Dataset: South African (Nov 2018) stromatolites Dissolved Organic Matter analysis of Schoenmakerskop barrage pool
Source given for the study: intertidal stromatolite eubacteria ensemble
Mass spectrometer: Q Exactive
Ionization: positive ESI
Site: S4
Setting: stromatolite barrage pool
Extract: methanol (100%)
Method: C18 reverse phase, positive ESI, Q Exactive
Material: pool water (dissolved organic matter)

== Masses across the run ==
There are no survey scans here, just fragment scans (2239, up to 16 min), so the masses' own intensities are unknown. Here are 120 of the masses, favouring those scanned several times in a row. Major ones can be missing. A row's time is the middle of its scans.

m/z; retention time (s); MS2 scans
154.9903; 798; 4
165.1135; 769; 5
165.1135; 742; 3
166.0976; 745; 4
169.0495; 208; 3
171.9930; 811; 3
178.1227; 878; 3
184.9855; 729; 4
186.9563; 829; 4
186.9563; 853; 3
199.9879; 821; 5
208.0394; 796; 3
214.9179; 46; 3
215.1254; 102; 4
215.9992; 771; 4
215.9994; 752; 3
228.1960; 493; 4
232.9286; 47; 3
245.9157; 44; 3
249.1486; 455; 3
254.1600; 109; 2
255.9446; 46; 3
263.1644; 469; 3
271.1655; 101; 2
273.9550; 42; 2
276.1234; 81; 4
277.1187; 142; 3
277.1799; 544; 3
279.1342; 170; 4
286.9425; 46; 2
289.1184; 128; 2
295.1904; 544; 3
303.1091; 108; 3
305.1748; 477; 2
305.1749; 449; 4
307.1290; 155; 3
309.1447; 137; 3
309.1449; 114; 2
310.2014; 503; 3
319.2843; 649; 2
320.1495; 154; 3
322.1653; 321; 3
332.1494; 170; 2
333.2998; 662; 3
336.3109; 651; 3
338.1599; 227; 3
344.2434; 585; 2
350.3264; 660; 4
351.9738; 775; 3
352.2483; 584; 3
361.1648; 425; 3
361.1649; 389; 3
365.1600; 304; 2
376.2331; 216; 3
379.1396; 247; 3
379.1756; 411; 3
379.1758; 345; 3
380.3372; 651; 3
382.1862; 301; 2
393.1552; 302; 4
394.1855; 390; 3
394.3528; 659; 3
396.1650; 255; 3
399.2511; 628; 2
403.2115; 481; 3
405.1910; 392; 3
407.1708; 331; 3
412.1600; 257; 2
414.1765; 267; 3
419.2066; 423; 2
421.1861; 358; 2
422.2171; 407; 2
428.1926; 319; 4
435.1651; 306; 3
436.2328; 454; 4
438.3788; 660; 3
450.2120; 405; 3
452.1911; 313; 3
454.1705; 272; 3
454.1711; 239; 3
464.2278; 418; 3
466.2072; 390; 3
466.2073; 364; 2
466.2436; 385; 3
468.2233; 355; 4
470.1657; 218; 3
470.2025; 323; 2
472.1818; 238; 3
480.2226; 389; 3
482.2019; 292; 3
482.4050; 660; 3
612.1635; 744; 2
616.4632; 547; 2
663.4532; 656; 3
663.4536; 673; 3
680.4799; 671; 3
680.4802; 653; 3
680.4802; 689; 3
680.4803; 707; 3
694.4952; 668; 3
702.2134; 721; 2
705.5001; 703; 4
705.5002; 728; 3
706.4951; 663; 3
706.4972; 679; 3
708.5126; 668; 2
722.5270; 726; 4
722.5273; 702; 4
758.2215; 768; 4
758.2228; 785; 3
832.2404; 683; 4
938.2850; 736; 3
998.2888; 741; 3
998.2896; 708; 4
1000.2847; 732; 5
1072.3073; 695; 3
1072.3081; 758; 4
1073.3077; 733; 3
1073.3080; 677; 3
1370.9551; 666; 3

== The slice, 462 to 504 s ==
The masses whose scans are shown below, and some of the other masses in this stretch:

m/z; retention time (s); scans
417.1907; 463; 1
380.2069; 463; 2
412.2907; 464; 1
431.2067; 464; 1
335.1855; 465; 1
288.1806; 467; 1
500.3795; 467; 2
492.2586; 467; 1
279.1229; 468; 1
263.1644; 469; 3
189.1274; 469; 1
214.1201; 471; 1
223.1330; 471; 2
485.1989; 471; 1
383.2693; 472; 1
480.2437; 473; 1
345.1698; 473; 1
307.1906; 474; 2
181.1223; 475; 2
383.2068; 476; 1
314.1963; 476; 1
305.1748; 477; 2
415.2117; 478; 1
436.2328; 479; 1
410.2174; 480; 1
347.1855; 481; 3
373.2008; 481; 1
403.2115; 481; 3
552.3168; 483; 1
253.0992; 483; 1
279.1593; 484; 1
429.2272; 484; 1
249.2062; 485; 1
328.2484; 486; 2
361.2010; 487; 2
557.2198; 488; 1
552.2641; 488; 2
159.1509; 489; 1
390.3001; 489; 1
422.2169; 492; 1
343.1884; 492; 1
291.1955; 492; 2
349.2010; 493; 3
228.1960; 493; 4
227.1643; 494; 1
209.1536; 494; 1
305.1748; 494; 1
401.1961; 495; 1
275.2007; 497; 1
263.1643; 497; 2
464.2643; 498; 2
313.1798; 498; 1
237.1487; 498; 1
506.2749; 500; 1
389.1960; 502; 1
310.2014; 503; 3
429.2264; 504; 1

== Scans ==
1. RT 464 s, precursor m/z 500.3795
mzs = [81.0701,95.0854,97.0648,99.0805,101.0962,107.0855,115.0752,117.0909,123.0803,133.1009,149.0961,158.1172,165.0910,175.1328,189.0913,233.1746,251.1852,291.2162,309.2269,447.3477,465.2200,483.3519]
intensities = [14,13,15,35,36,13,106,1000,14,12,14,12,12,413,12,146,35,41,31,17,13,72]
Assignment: [M+NH4]+ of C24H50O9, probably PPG (8), CC(O)COC(C)COC(C)COC(C)COC(C)COC(C)COC(C)COC(C)CO. Confidence 0.77. Class: Organooxygen compounds.
Structure candidates for C24H50O9 [M+NH4]+, most likely first:
- PPG (8), CC(O)COC(C)COC(C)COC(C)COC(C)COC(C)COC(C)COC(C)CO, p=0.77
- OCCCOCCCOCCCOCCCOCCCOCCCOCCCOCCCO, p=0.05
- CC(O)COC(C)COC(C)COC(C)COCC(C)OCC(C)OCC(C)OCC(C)O, p=0.04
- something else, p=0.14
Peak formulas, by exact mass:
- 115.0752 C6H11O2+
- 117.0909 C6H13O2+
- 175.1328 C9H19O3+
- 233.1746 C12H25O4+
- 483.3519 C24H51O9+

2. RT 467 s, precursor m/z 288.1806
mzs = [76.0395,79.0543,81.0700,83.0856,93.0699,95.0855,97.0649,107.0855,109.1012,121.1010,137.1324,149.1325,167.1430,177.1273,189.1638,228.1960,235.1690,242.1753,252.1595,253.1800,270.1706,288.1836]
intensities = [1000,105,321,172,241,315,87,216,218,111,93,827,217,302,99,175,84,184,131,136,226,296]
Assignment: C14H26NO5+; most likely C14H25NO5 as [M+H]+. No structure assigned. Confidence 0.88. Class: Carboxylic acids and derivatives.
Peak formulas, by exact mass:
- 76.0395 C2H6NO2+
- 79.0543 C6H7+
- 81.0700 C6H9+
- 83.0856 C6H11+
- 93.0699 C7H9+
- 95.0855 C7H11+
- 97.0649 C6H9O+
- 107.0855 C8H11+
- 109.1012 C8H13+
- 121.1010 C9H13+
- 137.1324 C10H17+
- 149.1325 C11H17+
- 167.1430 C11H19O+
- 177.1273 C12H17O+
- 242.1753 C13H24NO3+
- 252.1595 C14H22NO3+
- 270.1706 C14H24NO4+
- 288.1836 C14H26NO5+ precursor

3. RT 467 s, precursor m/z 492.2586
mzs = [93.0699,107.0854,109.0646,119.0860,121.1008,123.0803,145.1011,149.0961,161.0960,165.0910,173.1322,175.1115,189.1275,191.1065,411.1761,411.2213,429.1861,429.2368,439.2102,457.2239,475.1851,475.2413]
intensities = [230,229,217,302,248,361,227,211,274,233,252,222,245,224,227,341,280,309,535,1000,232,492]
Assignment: Composition C26H38NO8+; not identified further. Confidence 0.96.
Peak formulas, by exact mass:
- 93.0699 C7H9+
- 107.0854 C8H11+
- 109.0646 C7H9O+
- 119.0860 C9H11+
- 121.1008 C9H13+
- 123.0803 C8H11O+
- 145.1011 C11H13+
- 149.0961 C10H13O+
- 161.0960 C11H13O+
- 165.0910 C10H13O2+
- 173.1322 C13H17+
- 175.1115 C12H15O+
- 189.1275 C13H17O+
- 191.1065 C12H15O2+
- 429.2368 C21H35NO8+•
- 439.2102 C26H31O6+

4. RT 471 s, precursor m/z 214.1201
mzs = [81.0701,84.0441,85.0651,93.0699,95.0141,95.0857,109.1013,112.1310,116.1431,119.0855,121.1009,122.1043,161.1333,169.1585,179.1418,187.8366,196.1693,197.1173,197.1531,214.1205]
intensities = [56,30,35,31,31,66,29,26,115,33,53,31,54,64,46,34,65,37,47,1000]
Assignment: Composition C12H17NNaO+; not identified further. Another ion of the same compound would help confirm this.

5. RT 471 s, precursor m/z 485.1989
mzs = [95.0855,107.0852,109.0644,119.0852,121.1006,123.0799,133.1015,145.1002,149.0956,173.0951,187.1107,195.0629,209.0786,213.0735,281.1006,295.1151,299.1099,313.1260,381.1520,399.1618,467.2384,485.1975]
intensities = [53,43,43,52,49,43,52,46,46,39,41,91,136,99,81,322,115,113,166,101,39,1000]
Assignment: C21H34NaO11+; most likely C21H34O11 as [M+Na]+. No structure assigned. This scan alone may not settle the call. Confidence 0.77.
Structure candidates for C21H34O11 [M+Na]+, most likely first:
- COC(=O)CC(C)OC(=O)CC(C)OC(=O)CC(C)OC(=O)CC(C)OC(=O)CC(C)O (in silico), p=0.17
- something else, p=0.83
Peak formulas, by exact mass:
- 95.0855 C7H11+
- 107.0852 C8H11+
- 109.0644 C7H9O+
- 119.0852 C9H11+
- 121.1006 C9H13+
- 123.0799 C8H11O+
- 133.1015 C10H13+
- 145.1002 C11H13+
- 149.0956 C10H13O+
- 173.0951 C12H13O+
- 187.1107 C13H15O+
- 195.0629 C8H12NaO4+
- 209.0786 C9H14NaO4+
- 213.0735 C8H14NaO5+
- 295.1151 C13H20NaO6+
- 299.1099 C12H20NaO7+
- 313.1260 C13H22NaO7+
- 381.1520 C17H26NaO8+
- 399.1618 C17H28NaO9+
- 485.1975 C21H34NaO11+ precursor

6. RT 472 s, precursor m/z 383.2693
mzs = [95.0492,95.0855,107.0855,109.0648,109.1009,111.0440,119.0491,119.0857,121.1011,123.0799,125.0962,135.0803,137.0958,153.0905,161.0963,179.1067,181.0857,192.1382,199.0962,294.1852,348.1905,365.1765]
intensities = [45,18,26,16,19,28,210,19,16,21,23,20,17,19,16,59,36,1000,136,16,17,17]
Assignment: Composition C24H35N2O2+; not identified further. Confidence 0.99. Class: Benzene and substituted derivatives.
Peak formulas, by exact mass:
- 95.0492 C6H7O+
- 119.0491 C8H7O+
- 179.1067 C11H15O2+
- 192.1382 C12H18NO+

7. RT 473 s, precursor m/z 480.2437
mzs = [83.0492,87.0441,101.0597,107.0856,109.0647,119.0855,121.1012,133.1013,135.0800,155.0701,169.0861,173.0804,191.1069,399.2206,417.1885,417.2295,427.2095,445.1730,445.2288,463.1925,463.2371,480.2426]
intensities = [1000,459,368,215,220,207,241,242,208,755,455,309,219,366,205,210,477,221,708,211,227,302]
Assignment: Appears at about the same time as scan 5, and together they fit one molecule, C21H34O11, as [M+Na]+ there and [M+NH4]+ here. The ion is then C21H38NO11+.
Peak formulas, by exact mass:
- 83.0492 C5H7O+
- 87.0441 C4H7O2+
- 101.0597 C5H9O2+
- 107.0856 C8H11+
- 109.0647 C7H9O+
- 119.0855 C9H11+
- 121.1012 C9H13+
- 133.1013 C10H13+
- 135.0800 C9H11O+
- 155.0701 C8H11O3+
- 169.0861 C9H13O3+
- 173.0804 C8H13O4+
- 191.1069 C12H15O2+
- 480.2426 C21H38NO11+ precursor

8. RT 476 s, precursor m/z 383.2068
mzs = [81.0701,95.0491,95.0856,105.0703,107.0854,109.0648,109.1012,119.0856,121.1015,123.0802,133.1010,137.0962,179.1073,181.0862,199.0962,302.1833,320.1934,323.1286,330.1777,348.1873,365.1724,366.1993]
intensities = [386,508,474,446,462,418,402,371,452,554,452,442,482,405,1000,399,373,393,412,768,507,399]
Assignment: Tentative composition C20H31O7+. Confidence 0.65.
Peak formulas, by exact mass:
- 81.0701 C6H9+
- 95.0491 C6H7O+
- 95.0856 C7H11+
- 105.0703 C8H9+
- 107.0854 C8H11+
- 109.0648 C7H9O+
- 109.1012 C8H13+
- 119.0856 C9H11+
- 121.1015 C9H13+
- 123.0802 C8H11O+
- 133.1010 C10H13+
- 137.0962 C9H13O+
- 179.1073 C11H15O2+
- 181.0862 C10H13O3+
- 199.0962 C10H15O4+

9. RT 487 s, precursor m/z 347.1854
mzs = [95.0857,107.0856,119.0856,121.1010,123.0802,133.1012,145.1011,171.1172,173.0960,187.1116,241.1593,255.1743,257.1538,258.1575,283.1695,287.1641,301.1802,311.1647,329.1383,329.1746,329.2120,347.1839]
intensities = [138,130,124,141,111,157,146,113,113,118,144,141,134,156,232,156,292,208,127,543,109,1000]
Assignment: Composition C20H27O5+; not identified further. Confidence 1.00.
Peak formulas, by exact mass:
- 95.0857 C7H11+
- 107.0856 C8H11+
- 119.0856 C9H11+
- 121.1010 C9H13+
- 123.0802 C8H11O+
- 133.1012 C10H13+
- 145.1011 C11H13+
- 171.1172 C13H15+
- 173.0960 C12H13O+
- 187.1116 C13H15O+
- 241.1593 C17H21O+
- 255.1743 C18H23O+
- 257.1538 C17H21O2+
- 283.1695 C19H23O2+
- 287.1641 C18H23O3+
- 301.1802 C19H25O3+
- 311.1647 C20H23O3+
- 329.1746 C20H25O4+
- 347.1839 C20H27O5+ precursor

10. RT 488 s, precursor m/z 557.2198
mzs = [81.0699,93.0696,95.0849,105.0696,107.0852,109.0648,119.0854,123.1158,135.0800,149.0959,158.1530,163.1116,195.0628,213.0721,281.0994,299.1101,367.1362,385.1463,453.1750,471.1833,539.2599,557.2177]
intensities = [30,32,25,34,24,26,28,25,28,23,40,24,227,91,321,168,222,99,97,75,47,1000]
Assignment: [M+Na]+ of C24H38O13, probably CC(O)CC(=O)OC(C)CC(=O)OC(C)CC(=O)OC(C)CC(=O)OC(C)CC(=O)OC(C)CC(=O)O. Confidence 0.76. Class: Carboxylic acids and derivatives.
Structure candidates for C24H38O13 [M+Na]+, most likely first:
- CC(O)CC(=O)OC(C)CC(=O)OC(C)CC(=O)OC(C)CC(=O)OC(C)CC(=O)OC(C)CC(=O)O, p=0.76
- something else, p=0.24
Peak formulas, by exact mass:
- 81.0699 C6H9+
- 93.0696 C7H9+
- 95.0849 C7H11+
- 105.0696 C8H9+
- 107.0852 C8H11+
- 109.0648 C7H9O+
- 119.0854 C9H11+
- 123.1158 C9H15+
- 135.0800 C9H11O+
- 149.0959 C10H13O+
- 163.1116 C11H15O+
- 195.0628 C8H12NaO4+
- 281.0994 C12H18NaO6+
- 299.1101 C12H20NaO7+
- 367.1362 C16H24NaO8+
- 385.1463 C16H26NaO9+
- 453.1750 C22H29O10+
- 471.1833 C20H32NaO11+
- 557.2177 C24H38NaO13+ precursor

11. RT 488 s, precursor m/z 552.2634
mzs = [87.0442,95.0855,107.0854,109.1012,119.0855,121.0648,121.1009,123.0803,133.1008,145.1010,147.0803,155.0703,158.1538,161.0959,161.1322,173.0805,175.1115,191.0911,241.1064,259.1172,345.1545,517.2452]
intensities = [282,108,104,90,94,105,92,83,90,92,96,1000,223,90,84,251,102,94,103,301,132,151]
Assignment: Comes out with scan 10, and together they fit one molecule, C24H38O13, as [M+Na]+ there and [M+NH4]+ here. The ion is then C24H42NO13+.
Peak formulas, by exact mass:
- 87.0442 C4H7O2+
- 95.0855 C7H11+
- 107.0854 C8H11+
- 109.1012 C8H13+
- 119.0855 C9H11+
- 121.0648 C8H9O+
- 121.1009 C9H13+
- 123.0803 C8H11O+
- 133.1008 C10H13+
- 145.1010 C11H13+
- 147.0803 C10H11O+
- 155.0703 C8H11O3+
- 158.1538 C9H20NO+
- 161.0959 C11H13O+
- 161.1322 C12H17+
- 173.0805 C8H13O4+
- 175.1115 C12H15O+
- 191.0911 C8H15O5+
- 241.1064 C12H17O5+
- 259.1172 C12H19O6+
- 345.1545 C16H25O8+

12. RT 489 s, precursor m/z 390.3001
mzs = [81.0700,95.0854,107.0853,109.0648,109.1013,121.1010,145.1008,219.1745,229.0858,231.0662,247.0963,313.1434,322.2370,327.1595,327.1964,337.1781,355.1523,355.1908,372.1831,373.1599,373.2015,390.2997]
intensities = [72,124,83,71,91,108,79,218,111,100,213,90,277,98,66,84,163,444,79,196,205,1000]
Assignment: Tentative composition C24H40NO3+.

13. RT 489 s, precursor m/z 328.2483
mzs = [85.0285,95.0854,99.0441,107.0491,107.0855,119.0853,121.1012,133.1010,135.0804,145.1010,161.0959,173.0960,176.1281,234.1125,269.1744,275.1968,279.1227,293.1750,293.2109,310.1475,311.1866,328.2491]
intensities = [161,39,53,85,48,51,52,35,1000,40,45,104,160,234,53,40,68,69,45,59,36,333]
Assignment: Composition C18H34NO4+; not identified further. This scan alone may not settle the call. Confidence 0.92.
Peak formulas, by exact mass:
- 85.0285 C4H5O2+
- 99.0441 C5H7O2+
- 107.0491 C7H7O+
- 107.0855 C8H11+
- 119.0853 C9H11+
- 121.1012 C9H13+
- 135.0804 C9H11O+
- 145.1010 C11H13+
- 161.0959 C11H13O+
- 173.0960 C12H13O+
- 176.1281 C8H18NO3+
- 269.1744 C15H25O4+
- 293.2109 C18H29O3+
- 328.2491 C18H34NO4+ precursor

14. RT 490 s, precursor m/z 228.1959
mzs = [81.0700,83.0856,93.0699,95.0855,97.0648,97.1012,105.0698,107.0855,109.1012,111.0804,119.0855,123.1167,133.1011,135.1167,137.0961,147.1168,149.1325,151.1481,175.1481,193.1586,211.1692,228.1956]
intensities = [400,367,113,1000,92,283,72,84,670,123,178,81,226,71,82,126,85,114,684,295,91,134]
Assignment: Composition C13H26NO2+; not identified further. Confidence 1.00.
Peak formulas, by exact mass:
- 81.0700 C6H9+
- 83.0856 C6H11+
- 93.0699 C7H9+
- 95.0855 C7H11+
- 97.0648 C6H9O+
- 97.1012 C7H13+
- 105.0698 C8H9+
- 107.0855 C8H11+
- 109.1012 C8H13+
- 111.0804 C7H11O+
- 119.0855 C9H11+
- 123.1167 C9H15+
- 133.1011 C10H13+
- 135.1167 C10H15+
- 147.1168 C11H15+
- 149.1325 C11H17+
- 151.1481 C11H19+
- 175.1481 C13H19+
- 193.1586 C13H21O+
- 211.1692 C13H23O2+
- 228.1956 C13H26NO2+ precursor

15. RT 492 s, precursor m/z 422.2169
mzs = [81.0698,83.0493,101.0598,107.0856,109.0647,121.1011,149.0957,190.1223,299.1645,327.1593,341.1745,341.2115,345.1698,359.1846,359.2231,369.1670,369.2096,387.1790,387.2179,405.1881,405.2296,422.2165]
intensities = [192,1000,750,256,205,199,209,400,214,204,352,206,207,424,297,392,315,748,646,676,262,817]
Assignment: Tentative composition C22H32NO7+. Confidence 0.82.
Peak formulas, by exact mass:
- 81.0698 C6H9+
- 83.0493 C5H7O+
- 101.0598 C5H9O2+
- 107.0856 C8H11+
- 109.0647 C7H9O+
- 121.1011 C9H13+
- 149.0957 C10H13O+
- 190.1223 C12H16NO+
- 299.1645 C19H23O3+
- 327.1593 C20H23O4+
- 341.1745 C21H25O4+
- 345.1698 C20H25O5+
- 359.1846 C21H27O5+
- 387.1790 C22H27O6+
- 422.2165 C22H32NO7+ precursor

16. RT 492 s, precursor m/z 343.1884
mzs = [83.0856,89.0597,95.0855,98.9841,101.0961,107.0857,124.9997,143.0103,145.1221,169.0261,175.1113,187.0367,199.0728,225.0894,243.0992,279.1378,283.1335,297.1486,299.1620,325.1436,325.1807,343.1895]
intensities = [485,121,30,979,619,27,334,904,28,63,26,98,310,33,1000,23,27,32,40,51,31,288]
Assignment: [M+H]+ of C14H31O7P; best candidate, uncertain: bis(2-butoxyethyl) 2-hydroxyethyl phosphate, CCCCOCCOP(=O)(OCCO)OCCOCCCC. Confidence 0.63. Class: Organic phosphoric acids and derivatives.
Structure candidates for C14H31O7P [M+H]+, most likely first:
- bis(2-butoxyethyl) 2-hydroxyethyl phosphate, CCCCOCCOP(=O)(OCCO)OCCOCCCC, p=0.63
- CCCCOCCOCCOP(=O)(O)OCCOCCCC (in silico), p=0.05
- something else, p=0.32
Peak formulas, by exact mass:
- 83.0856 C6H11+
- 89.0597 C4H9O2+
- 98.9841 H4O4P+
- 101.0961 C6H13O+
- 124.9997 C2H6O4P+
- 143.0103 C2H8O5P+
- 169.0261 C4H10O5P+
- 187.0367 C4H12O6P+
- 199.0728 C6H16O5P+
- 243.0992 C8H20O6P+
- 299.1620 C12H28O6P+
- 343.1895 C14H32O7P+ precursor

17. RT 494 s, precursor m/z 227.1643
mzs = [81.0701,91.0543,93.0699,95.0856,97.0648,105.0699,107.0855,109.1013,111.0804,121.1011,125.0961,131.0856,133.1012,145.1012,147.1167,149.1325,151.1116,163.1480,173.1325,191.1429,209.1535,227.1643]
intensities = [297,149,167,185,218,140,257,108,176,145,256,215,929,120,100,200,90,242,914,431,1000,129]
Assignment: Composition C13H23O3+; not identified further. Confidence 1.00.
Peak formulas, by exact mass:
- 81.0701 C6H9+
- 91.0543 C7H7+
- 93.0699 C7H9+
- 95.0856 C7H11+
- 97.0648 C6H9O+
- 105.0699 C8H9+
- 107.0855 C8H11+
- 109.1013 C8H13+
- 111.0804 C7H11O+
- 121.1011 C9H13+
- 125.0961 C8H13O+
- 131.0856 C10H11+
- 133.1012 C10H13+
- 145.1012 C11H13+
- 147.1167 C11H15+
- 149.1325 C11H17+
- 151.1116 C10H15O+
- 163.1480 C12H19+
- 173.1325 C13H17+
- 191.1429 C13H19O+
- 209.1535 C13H21O2+
- 227.1643 C13H23O3+ precursor

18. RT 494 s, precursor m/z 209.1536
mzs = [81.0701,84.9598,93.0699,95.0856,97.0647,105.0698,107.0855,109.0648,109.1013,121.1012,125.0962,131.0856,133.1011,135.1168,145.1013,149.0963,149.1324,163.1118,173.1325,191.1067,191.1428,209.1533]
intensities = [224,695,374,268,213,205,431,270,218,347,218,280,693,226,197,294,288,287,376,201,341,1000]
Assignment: Composition C13H21O2+; not identified further. Confidence 1.00.
Peak formulas, by exact mass:
- 81.0701 C6H9+
- 93.0699 C7H9+
- 95.0856 C7H11+
- 97.0647 C6H9O+
- 105.0698 C8H9+
- 107.0855 C8H11+
- 109.0648 C7H9O+
- 109.1013 C8H13+
- 121.1012 C9H13+
- 125.0962 C8H13O+
- 131.0856 C10H11+
- 133.1011 C10H13+
- 135.1168 C10H15+
- 145.1013 C11H13+
- 149.0963 C10H13O+
- 149.1324 C11H17+
- 163.1118 C11H15O+
- 173.1325 C13H17+
- 191.1428 C13H19O+
- 209.1533 C13H21O2+ precursor

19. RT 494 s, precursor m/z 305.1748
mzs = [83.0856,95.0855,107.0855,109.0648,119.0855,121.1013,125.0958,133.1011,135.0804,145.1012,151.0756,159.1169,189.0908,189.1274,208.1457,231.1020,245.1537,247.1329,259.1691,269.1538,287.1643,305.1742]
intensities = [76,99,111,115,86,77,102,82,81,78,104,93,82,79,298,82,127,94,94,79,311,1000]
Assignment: Composition C18H25O4+; not identified further. Confidence 1.00.
Peak formulas, by exact mass:
- 83.0856 C6H11+
- 95.0855 C7H11+
- 107.0855 C8H11+
- 109.0648 C7H9O+
- 119.0855 C9H11+
- 121.1013 C9H13+
- 125.0958 C8H13O+
- 133.1011 C10H13+
- 135.0804 C9H11O+
- 145.1012 C11H13+
- 151.0756 C9H11O2+
- 159.1169 C12H15+
- 189.0908 C12H13O2+
- 189.1274 C13H17O+
- 208.1457 C13H20O2+•
- 231.1020 C14H15O3+
- 245.1537 C16H21O2+
- 247.1329 C15H19O3+
- 259.1691 C17H23O2+
- 269.1538 C18H21O2+
- 287.1643 C18H23O3+
- 305.1742 C18H25O4+ precursor

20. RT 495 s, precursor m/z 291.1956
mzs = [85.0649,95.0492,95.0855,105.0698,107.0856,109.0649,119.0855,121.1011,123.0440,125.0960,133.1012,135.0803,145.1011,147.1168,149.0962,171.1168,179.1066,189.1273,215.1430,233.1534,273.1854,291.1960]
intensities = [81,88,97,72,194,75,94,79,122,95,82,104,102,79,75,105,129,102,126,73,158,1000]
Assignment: Composition C18H27O3+; not identified further. Confidence 1.00.
Peak formulas, by exact mass:
- 85.0649 C5H9O+
- 95.0492 C6H7O+
- 95.0855 C7H11+
- 105.0698 C8H9+
- 107.0856 C8H11+
- 109.0649 C7H9O+
- 119.0855 C9H11+
- 121.1011 C9H13+
- 123.0440 C7H7O2+
- 125.0960 C8H13O+
- 133.1012 C10H13+
- 135.0803 C9H11O+
- 145.1011 C11H13+
- 147.1168 C11H15+
- 149.0962 C10H13O+
- 171.1168 C13H15+
- 179.1066 C11H15O2+
- 189.1273 C13H17O+
- 215.1430 C15H19O+
- 233.1534 C15H21O2+
- 273.1854 C18H25O2+
- 291.1960 C18H27O3+ precursor

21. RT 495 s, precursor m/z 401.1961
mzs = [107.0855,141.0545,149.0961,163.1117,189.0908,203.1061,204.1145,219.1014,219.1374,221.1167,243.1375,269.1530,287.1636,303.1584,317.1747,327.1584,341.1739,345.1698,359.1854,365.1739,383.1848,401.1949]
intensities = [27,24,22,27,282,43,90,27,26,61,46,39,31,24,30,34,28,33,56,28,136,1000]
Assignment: Composition C23H29O6+; not identified further. Confidence 1.00.
Peak formulas, by exact mass:
- 107.0855 C8H11+
- 141.0545 C7H9O3+
- 149.0961 C10H13O+
- 163.1117 C11H15O+
- 189.0908 C12H13O2+
- 203.1061 C13H15O2+
- 204.1145 C13H16O2+•
- 219.1014 C13H15O3+
- 219.1374 C14H19O2+
- 221.1167 C13H17O3+
- 243.1375 C16H19O2+
- 269.1530 C18H21O2+
- 287.1636 C18H23O3+
- 303.1584 C18H23O4+
- 317.1747 C19H25O4+
- 327.1584 C20H23O4+
- 341.1739 C21H25O4+
- 345.1698 C20H25O5+
- 359.1854 C21H27O5+
- 365.1739 C23H25O4+
- 383.1848 C23H27O5+
- 401.1949 C23H29O6+ precursor

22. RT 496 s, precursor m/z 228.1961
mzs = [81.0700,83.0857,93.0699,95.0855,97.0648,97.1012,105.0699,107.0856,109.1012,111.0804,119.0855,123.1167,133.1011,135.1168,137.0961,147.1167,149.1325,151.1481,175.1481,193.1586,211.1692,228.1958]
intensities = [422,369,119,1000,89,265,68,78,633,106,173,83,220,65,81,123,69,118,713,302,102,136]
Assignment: Composition C13H26NO2+; not identified further. Confidence 1.00.
Peak formulas, by exact mass:
- 81.0700 C6H9+
- 83.0857 C6H11+
- 93.0699 C7H9+
- 95.0855 C7H11+
- 97.0648 C6H9O+
- 97.1012 C7H13+
- 105.0699 C8H9+
- 107.0856 C8H11+
- 109.1012 C8H13+
- 111.0804 C7H11O+
- 119.0855 C9H11+
- 123.1167 C9H15+
- 133.1011 C10H13+
- 135.1168 C10H15+
- 147.1167 C11H15+
- 149.1325 C11H17+
- 151.1481 C11H19+
- 175.1481 C13H19+
- 193.1586 C13H21O+
- 211.1692 C13H23O2+
- 228.1958 C13H26NO2+ precursor

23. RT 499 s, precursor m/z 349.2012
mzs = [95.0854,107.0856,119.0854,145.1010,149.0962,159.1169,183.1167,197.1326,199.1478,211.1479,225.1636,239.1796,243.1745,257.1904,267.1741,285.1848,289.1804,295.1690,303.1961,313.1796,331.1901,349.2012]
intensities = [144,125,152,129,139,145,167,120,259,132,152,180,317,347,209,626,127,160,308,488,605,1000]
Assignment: Composition C20H29O5+; not identified further. Confidence 1.00.
Peak formulas, by exact mass:
- 95.0854 C7H11+
- 107.0856 C8H11+
- 119.0854 C9H11+
- 145.1010 C11H13+
- 149.0962 C10H13O+
- 159.1169 C12H15+
- 183.1167 C14H15+
- 197.1326 C15H17+
- 199.1478 C15H19+
- 211.1479 C16H19+
- 225.1636 C17H21+
- 239.1796 C18H23+
- 243.1745 C17H23O+
- 257.1904 C18H25O+
- 267.1741 C19H23O+
- 285.1848 C19H25O2+
- 289.1804 C18H25O3+
- 295.1690 C20H23O2+
- 303.1961 C19H27O3+
- 313.1796 C20H25O3+
- 331.1901 C20H27O4+
- 349.2012 C20H29O5+ precursor

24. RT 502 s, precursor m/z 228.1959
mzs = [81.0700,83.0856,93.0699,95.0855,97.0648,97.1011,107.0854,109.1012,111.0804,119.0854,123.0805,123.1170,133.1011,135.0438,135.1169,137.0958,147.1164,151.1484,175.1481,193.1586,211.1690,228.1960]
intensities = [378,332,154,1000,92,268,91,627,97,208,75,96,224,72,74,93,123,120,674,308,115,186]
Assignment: Composition C13H26NO2+; not identified further. Confidence 1.00. Class: Fatty Acyls.
Peak formulas, by exact mass:
- 81.0700 C6H9+
- 83.0856 C6H11+
- 93.0699 C7H9+
- 95.0855 C7H11+
- 97.0648 C6H9O+
- 97.1011 C7H13+
- 107.0854 C8H11+
- 109.1012 C8H13+
- 111.0804 C7H11O+
- 119.0854 C9H11+
- 123.0805 C8H11O+
- 123.1170 C9H15+
- 133.1011 C10H13+
- 135.1169 C10H15+
- 147.1164 C11H15+
- 151.1484 C11H19+
- 175.1481 C13H19+
- 193.1586 C13H21O+
- 211.1690 C13H23O2+
- 228.1960 C13H26NO2+ precursor

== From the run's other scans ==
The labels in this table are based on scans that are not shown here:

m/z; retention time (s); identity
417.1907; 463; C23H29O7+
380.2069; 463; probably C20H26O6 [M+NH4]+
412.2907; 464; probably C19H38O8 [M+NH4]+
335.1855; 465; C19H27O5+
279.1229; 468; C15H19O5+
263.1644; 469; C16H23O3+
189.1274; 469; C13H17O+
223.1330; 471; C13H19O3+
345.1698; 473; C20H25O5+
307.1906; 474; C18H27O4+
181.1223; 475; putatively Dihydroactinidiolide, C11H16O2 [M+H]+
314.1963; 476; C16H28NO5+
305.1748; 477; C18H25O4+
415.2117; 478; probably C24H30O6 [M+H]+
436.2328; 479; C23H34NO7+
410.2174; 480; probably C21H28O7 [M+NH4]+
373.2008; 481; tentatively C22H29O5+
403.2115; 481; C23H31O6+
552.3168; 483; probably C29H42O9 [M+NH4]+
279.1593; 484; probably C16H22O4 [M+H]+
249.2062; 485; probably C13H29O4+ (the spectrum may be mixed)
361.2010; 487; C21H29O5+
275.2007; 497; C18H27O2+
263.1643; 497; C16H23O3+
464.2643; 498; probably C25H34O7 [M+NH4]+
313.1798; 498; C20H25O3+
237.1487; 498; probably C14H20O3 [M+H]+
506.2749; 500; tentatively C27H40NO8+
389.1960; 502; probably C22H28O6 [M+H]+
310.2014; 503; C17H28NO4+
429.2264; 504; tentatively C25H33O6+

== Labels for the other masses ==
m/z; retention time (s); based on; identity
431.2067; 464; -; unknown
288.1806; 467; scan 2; probably C14H25NO5 [M+H]+
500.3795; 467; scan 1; likely PPG (8), C24H50O9 [M+NH4]+, usually a lab contaminant
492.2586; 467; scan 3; C26H38NO8+
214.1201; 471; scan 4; probably C12H17NNaO+
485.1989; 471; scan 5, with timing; probably [M+Na]+ of the molecule that gives 480.2437 (C21H34O11)
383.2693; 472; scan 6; C24H35N2O2+
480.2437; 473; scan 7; probably C21H34O11 [M+NH4]+
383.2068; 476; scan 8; tentatively C20H31O7+
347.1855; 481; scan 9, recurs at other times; C20H27O5+ (perhaps background, or a peak's tail)
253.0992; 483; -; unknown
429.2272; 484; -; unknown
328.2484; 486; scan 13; probably C18H34NO4+
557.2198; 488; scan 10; likely CC(O)CC(=O)OC(C)CC(=O)OC(C)CC(=O)OC(C)CC(=O)OC(C)CC(=O)OC(C)CC(=O)O, C24H38O13 [M+Na]+, usually a lab contaminant
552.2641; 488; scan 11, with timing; probably [M+NH4]+ of the molecule that gives 557.2198 (C24H38O13), usually a lab contaminant
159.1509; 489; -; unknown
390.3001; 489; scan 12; tentatively C24H40NO3+
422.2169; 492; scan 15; tentatively C22H32NO7+
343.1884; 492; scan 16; tentatively bis(2-butoxyethyl) 2-hydroxyethyl phosphate, C14H31O7P [M+H]+, usually a lab contaminant
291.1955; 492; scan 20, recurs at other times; C18H27O3+ (perhaps background, or a peak's tail)
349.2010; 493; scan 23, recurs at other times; C20H29O5+ (perhaps background, or a peak's tail)
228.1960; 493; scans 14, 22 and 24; C13H26NO2+
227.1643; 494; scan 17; C13H23O3+
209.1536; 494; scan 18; C13H21O2+
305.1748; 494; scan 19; C18H25O4+
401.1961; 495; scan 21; C23H29O6+

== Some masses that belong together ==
- At 473 s, 2 masses probably come from one molecule, C21H34O11: 480.2437 [M+NH4]+ and 485.1989 [M+Na]+.
- At 488 s, 2 masses probably come from one molecule, likely CC(O)CC(=O)OC(C)CC(=O)OC(C)CC(=O)OC(C)CC(=O)OC(C)CC(=O)OC(C)CC(=O)O (C24H38O13), usually a lab contaminant: 557.2198 [M+Na]+ and 552.2641 [M+NH4]+.